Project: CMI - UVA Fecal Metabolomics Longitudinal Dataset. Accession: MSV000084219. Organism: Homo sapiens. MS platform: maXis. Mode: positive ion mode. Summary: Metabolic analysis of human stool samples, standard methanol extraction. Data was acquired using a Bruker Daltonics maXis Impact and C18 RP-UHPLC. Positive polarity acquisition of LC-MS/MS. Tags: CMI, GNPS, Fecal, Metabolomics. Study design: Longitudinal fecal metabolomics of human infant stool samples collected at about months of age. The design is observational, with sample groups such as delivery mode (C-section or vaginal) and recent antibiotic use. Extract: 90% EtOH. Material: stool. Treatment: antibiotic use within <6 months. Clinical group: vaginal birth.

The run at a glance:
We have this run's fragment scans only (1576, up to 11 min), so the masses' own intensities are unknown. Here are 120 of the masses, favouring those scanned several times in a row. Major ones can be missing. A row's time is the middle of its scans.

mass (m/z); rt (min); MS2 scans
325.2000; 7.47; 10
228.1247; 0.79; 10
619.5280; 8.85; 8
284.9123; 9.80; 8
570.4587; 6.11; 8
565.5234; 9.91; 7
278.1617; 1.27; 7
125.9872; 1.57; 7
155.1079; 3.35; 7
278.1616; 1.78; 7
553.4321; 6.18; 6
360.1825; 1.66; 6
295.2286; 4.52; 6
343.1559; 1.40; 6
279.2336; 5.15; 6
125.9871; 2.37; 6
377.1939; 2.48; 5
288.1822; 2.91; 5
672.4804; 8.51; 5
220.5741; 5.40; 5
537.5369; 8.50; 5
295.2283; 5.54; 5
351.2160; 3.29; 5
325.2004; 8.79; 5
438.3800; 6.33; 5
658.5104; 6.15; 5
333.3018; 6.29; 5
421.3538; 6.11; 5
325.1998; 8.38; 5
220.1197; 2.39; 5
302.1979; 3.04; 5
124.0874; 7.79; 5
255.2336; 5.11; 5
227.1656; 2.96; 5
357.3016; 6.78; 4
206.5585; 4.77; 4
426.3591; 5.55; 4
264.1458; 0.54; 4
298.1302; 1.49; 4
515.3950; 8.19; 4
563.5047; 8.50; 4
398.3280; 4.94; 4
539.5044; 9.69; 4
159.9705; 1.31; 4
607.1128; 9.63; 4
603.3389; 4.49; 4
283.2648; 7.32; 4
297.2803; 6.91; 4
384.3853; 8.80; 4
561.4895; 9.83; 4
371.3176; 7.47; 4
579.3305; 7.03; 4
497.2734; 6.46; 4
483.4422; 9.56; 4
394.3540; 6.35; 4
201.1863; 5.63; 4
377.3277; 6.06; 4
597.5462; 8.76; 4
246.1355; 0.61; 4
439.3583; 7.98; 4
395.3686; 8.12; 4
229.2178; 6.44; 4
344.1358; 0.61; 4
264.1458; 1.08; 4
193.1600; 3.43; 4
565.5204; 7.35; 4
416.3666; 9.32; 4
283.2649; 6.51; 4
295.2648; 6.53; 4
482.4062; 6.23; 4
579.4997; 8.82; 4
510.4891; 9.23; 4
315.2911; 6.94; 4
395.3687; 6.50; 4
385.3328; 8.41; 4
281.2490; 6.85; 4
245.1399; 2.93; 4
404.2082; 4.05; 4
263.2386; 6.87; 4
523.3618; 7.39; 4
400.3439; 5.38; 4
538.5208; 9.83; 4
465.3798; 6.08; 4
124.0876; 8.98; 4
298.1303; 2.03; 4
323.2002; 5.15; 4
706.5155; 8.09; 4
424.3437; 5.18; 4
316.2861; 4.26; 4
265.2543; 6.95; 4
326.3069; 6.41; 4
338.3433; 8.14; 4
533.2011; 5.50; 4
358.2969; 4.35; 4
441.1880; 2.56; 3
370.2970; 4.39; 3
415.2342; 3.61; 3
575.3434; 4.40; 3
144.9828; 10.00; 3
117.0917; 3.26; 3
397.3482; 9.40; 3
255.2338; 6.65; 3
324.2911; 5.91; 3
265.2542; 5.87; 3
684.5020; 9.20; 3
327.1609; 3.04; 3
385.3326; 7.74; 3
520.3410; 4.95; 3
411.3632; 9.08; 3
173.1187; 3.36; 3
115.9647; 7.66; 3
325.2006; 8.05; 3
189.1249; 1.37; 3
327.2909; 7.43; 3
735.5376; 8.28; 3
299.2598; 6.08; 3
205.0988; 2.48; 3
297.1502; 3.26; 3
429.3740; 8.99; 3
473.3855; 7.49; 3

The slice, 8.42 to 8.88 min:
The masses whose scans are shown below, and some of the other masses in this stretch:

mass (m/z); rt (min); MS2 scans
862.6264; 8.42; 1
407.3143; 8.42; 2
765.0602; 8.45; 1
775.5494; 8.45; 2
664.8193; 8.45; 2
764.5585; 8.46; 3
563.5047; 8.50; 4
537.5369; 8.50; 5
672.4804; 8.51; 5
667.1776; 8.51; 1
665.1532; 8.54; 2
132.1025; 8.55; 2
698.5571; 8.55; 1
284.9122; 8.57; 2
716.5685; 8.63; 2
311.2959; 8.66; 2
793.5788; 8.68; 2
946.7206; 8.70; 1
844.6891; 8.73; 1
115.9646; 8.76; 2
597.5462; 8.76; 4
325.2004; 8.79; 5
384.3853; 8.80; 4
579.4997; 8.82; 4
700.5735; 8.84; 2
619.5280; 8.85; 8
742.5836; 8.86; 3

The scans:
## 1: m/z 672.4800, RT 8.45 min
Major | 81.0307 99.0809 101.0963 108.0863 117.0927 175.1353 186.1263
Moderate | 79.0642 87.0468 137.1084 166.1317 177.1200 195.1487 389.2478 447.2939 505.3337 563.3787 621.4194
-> Fragments with one fitting formula: 137.1084 C8H13N2+, 99.0809 C6H11O+.

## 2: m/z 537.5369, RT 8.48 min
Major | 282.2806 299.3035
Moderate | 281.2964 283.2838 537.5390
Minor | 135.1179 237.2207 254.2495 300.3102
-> Tentatively N-[2-(hexadecanoylamino)ethyl]hexadecanamide, CCCCCCCCCCCCCCCC(=O)NCCNC(=O)CCCCCCCCCCCCCCC or a related isomer (C34H68N2O2, [M+H]+). Class: Fatty Acyls. A better scan would help confirm this.
Peak assignments: 135.1179 C10H15+; 254.2495 C16H32NO+; 281.2964 C18H37N2+; 282.2806 C18H36NO+; 537.5390 C34H69N2O2+ precursor

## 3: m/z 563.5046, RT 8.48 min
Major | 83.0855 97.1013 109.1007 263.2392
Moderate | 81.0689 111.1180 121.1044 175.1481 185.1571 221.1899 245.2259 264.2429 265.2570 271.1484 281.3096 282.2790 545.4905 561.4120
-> Tentative composition C36H67O4+. A better scan would help confirm this.

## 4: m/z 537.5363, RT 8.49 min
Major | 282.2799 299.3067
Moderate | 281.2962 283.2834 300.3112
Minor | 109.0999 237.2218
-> Tentatively N-[2-(hexadecanoylamino)ethyl]hexadecanamide, CCCCCCCCCCCCCCCC(=O)NCCNC(=O)CCCCCCCCCCCCCCC or a related isomer (C34H68N2O2, [M+H]+). Class: Fatty Acyls. A better scan would help confirm this.
Peak assignments: 237.2218 C16H29O+; 281.2962 C18H37N2+; 282.2799 C18H36NO+; 299.3067 C18H39N2O+

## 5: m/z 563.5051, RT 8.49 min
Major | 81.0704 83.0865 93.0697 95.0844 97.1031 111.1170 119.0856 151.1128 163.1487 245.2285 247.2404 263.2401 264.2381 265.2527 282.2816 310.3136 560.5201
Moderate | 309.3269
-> Tentative composition C36H67O4+.

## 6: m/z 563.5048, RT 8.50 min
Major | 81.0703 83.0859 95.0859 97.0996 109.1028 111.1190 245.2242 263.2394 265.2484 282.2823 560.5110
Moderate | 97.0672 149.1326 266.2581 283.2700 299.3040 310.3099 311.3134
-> Tentative composition C36H67O4+. A better scan would help confirm this. Some main peaks are unassigned, so the spectrum may be mixed.

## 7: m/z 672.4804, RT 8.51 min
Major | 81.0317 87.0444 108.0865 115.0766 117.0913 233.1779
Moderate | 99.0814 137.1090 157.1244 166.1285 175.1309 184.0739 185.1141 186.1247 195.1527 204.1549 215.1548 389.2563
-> Fragments with one fitting formula: 115.0766 C6H11O2+, 99.0814 C6H11O+, 87.0444 C4H7O2+.

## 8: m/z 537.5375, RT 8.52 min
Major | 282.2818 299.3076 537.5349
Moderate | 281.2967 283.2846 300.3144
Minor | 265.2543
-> Tentatively N-[2-(hexadecanoylamino)ethyl]hexadecanamide, CCCCCCCCCCCCCCCC(=O)NCCNC(=O)CCCCCCCCCCCCCCC or a related isomer (C34H68N2O2, [M+H]+). Class: Fatty Acyls.
Peak assignments: 265.2543 C18H33O+; 281.2967 C18H37N2+; 282.2818 C18H36NO+; 299.3076 C18H39N2O+; 537.5349 C34H69N2O2+ precursor

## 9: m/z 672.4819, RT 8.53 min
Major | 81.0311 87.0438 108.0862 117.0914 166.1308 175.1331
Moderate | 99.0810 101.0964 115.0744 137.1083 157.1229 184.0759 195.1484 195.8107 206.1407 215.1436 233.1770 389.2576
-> Fragments with one fitting formula: 137.1083 C8H13N2+, 99.0810 C6H11O+, 87.0438 C4H7O2+.

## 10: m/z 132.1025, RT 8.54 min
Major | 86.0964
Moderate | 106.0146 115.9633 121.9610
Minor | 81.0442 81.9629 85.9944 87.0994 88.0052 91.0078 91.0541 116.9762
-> Tentatively Leucine, CC(C)CC(N)C(=O)O or a related isomer (C6H13NO2, [M+H]+). Class: Carboxylic acids and derivatives.
Peak assignments: 86.0964 C5H12N+ (CH2O2 lost)

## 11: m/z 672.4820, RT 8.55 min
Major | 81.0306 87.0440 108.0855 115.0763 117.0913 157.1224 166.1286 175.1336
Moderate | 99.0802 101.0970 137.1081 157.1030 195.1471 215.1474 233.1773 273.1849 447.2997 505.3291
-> Fragments with one fitting formula: 137.1081 C8H13N2+, 115.0763 C6H11O2+, 101.0970 C6H13O+, 87.0440 C4H7O2+.

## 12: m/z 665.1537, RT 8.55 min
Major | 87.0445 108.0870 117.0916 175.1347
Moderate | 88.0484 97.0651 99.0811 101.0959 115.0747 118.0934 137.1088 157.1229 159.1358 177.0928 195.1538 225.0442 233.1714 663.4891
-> Fragments with one fitting formula: 137.1088 C8H13N2+, 117.0916 C6H13O2+, 99.0811 C6H11O+, 97.0651 C6H9O+, 87.0445 C4H7O2+.

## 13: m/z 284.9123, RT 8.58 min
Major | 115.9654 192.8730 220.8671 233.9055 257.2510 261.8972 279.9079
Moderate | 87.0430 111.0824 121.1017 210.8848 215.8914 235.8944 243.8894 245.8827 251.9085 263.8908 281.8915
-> Reads as inorganic or metal-containing ion.

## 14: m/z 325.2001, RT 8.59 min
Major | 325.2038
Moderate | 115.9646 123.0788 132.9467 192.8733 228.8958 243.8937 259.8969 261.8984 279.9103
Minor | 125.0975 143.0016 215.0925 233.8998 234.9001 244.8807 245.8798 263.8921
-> Fragments with one fitting formula: 125.0975 C8H13O+.

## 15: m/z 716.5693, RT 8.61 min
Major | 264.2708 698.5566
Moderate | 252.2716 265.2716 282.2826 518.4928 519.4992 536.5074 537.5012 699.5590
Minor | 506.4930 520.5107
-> Ion C40H78NO9+, likely [M+H]+ of C40H77NO9; structure open. Class: Sphingolipids. A better scan would help confirm this.
Peak assignments: 264.2708 C18H34N+; 520.5107 C34H66NO2+; 536.5074 C34H66NO3+

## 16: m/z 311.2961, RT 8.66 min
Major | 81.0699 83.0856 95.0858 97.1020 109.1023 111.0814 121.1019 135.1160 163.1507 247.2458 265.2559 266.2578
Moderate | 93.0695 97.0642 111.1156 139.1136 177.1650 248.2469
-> Ion formula C20H39O2+; adduct and structure open.

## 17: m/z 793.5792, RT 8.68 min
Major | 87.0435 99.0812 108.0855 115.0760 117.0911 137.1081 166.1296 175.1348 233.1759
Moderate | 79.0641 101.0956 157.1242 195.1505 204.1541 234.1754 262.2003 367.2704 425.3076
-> Fragments with one fitting formula: 137.1081 C8H13N2+, 115.0760 C6H11O2+, 99.0812 C6H11O+.

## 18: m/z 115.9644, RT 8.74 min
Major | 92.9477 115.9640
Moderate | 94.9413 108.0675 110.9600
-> Reads as inorganic or metal-containing ion.

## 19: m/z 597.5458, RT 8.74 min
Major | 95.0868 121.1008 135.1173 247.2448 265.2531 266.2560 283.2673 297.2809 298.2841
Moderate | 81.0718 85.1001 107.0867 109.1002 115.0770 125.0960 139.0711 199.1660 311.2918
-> Fragments with one fitting formula: 135.1173 C10H15+, 107.0867 C8H11+, 95.0868 C7H11+.

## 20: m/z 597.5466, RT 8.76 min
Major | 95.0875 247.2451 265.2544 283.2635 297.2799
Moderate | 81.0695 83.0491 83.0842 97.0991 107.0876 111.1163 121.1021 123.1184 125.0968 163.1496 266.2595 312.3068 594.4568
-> Tentatively (18-methoxy-18-oxooctadecan-7-yl) 12-hydroxyoctadecanoate, CCCCCCC(O)CCCCCCCCCCC(=O)OC(CCCCCC)CCCCCCCCCCC(=O)OC or a related isomer (C37H72O5, [M+H]+).
Peak assignments: 81.0695 C6H9+; 83.0491 C5H7O+; 121.1021 C9H13+; 123.1184 C9H15+; 125.0968 C8H13O+; 163.1496 C12H19+; 265.2544 C18H33O+; 283.2635 C18H35O2+; 297.2799 C19H37O2+

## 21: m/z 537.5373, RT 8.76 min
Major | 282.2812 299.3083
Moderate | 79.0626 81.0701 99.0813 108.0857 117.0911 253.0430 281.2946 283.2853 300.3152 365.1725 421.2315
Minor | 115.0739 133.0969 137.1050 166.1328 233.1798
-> Tentative composition C34H69N2O2+.
Structure candidates for C34H68N2O2 [M+H]+, most likely first: N-[2-(hexadecanoylamino)ethyl]hexadecanamide, CCCCCCCCCCCCCCCC(=O)NCCNC(=O)CCCCCCCCCCCCCCC: 0.32; 2-hexyl-N-[2-(2-hexyldecanoylamino)ethyl]decanamide, CCCCCCCCC(CCCCCC)C(=O)NCCNC(=O)C(CCCCCC)CCCCCCCC: 0.03; other: 0.65
Peak assignments: 81.0701 C6H9+; 99.0813 C6H11O+; 117.0911 C6H13O2+; 133.0969 C5H13N2O2+; 282.2812 C18H36NO+; 299.3083 C18H39N2O+

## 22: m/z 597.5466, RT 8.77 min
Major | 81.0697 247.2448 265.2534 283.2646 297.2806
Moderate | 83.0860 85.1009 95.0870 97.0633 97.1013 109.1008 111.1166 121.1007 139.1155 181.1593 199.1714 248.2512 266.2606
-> Ion C37H73O5+, likely [M+H]+ of C37H72O5; structure open. Class: Fatty Acyls.
Structure candidates for C37H72O5 [M+H]+, most likely first: (18-methoxy-18-oxooctadecan-7-yl) 12-hydroxyoctadecanoate, CCCCCCC(O)CCCCCCCCCCC(=O)OC(CCCCCC)CCCCCCCCCCC(=O)OC: 0.26; other: 0.74
Peak assignments: 81.0697 C6H9+; 83.0860 C6H11+; 85.1009 C6H13+; 95.0870 C7H11+; 97.1013 C7H13+; 109.1008 C8H13+; 111.1166 C8H15+; 181.1593 C12H21O+; 265.2534 C18H33O+; 283.2646 C18H35O2+; 297.2806 C19H37O2+

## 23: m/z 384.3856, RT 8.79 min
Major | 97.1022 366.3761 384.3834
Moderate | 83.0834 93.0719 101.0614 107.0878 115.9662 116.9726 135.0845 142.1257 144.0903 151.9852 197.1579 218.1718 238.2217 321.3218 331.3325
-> Ranked ion formulas (unconfirmed): C24H50NO2+, score 0.51. The first would be C24H49NO2 as [M+H]+. If C24H50NO2+: peaks explained: 366.3761 C24H48NO+, 97.1022 C7H13+. Losses from the precursor: H2O to 366.3761.

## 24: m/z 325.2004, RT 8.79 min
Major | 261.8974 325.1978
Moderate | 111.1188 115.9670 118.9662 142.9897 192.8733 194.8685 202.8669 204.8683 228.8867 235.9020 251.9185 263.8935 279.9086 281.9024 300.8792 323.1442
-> Unknown.

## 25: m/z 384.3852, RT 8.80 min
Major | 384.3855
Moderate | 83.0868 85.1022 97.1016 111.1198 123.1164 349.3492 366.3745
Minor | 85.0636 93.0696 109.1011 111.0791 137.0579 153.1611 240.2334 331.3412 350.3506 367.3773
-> Ion formula C24H50NO2+; adduct and structure open.

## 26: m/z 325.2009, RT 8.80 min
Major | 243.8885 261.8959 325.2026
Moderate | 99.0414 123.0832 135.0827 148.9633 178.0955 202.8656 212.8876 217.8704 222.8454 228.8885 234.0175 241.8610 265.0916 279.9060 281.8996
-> Not annotated.

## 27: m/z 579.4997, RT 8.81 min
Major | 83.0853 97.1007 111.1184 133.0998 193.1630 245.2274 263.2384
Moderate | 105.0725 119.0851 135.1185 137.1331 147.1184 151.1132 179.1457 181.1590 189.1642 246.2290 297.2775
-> Tentative composition C36H67O5+.
Peak assignments: 83.0853 C6H11+; 97.1007 C7H13+; 111.1184 C8H15+; 135.1185 C10H15+; 137.1331 C10H17+; 147.1184 C11H15+; 151.1132 C10H15O+; 181.1590 C12H21O+; 189.1642 C14H21+; 245.2274 C18H29+; 263.2384 C18H31O+

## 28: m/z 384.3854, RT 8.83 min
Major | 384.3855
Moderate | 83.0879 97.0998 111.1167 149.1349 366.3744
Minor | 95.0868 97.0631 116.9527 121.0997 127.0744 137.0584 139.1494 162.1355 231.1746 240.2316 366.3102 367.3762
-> Ion formula C24H50NO2+; adduct and structure open.

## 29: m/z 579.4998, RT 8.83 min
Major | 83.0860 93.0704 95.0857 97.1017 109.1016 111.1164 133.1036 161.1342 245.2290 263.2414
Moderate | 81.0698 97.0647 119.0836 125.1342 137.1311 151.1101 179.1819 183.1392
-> Tentative composition C36H67O5+. A better scan would help confirm this.

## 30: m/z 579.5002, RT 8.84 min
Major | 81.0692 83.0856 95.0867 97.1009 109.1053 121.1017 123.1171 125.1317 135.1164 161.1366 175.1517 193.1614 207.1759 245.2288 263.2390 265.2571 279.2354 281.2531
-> Tentative composition C36H67O5+.
Peak assignments: 83.0856 C6H11+; 95.0867 C7H11+; 97.1009 C7H13+; 121.1017 C9H13+; 123.1171 C9H15+; 207.1759 C14H23O+; 245.2288 C18H29+; 263.2390 C18H31O+

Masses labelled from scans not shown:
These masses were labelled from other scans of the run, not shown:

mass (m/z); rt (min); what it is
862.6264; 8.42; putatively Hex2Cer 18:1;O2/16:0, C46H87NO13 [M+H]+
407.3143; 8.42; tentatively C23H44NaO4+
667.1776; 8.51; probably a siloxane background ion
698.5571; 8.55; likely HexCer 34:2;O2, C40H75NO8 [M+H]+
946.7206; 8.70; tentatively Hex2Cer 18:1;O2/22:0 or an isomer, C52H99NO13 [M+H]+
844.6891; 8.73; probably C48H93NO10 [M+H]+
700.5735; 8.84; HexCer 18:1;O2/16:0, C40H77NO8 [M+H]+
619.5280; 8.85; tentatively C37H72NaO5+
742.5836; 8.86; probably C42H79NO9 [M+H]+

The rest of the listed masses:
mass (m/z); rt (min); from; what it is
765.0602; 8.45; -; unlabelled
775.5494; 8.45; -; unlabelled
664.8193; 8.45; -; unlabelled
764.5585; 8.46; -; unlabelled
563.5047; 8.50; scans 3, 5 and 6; tentatively C36H67O4+
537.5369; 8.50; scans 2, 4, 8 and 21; tentatively N-[2-(hexadecanoylamino)ethyl]hexadecanamide or an isomer, C34H68N2O2 [M+H]+, usually a lab contaminant
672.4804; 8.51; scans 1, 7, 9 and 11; unlabelled
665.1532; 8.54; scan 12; unlabelled
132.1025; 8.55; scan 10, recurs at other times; tentatively Leucine or an isomer, C6H13NO2 [M+H]+ (perhaps background, or a peak's tail)
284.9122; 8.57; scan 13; probably an inorganic or metal-containing ion
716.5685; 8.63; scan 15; probably C40H77NO9 [M+H]+
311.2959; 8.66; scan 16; probably C20H39O2+
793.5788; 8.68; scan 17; unlabelled
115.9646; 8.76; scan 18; probably an inorganic or metal-containing ion
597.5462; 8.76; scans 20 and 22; tentatively (18-methoxy-18-oxooctadecan-7-yl) 12-hydroxyoctadecanoate or an isomer, C37H72O5 [M+H]+
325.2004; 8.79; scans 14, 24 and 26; unlabelled
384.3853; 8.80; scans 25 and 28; probably C24H50NO2+
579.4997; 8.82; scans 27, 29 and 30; tentatively C36H67O5+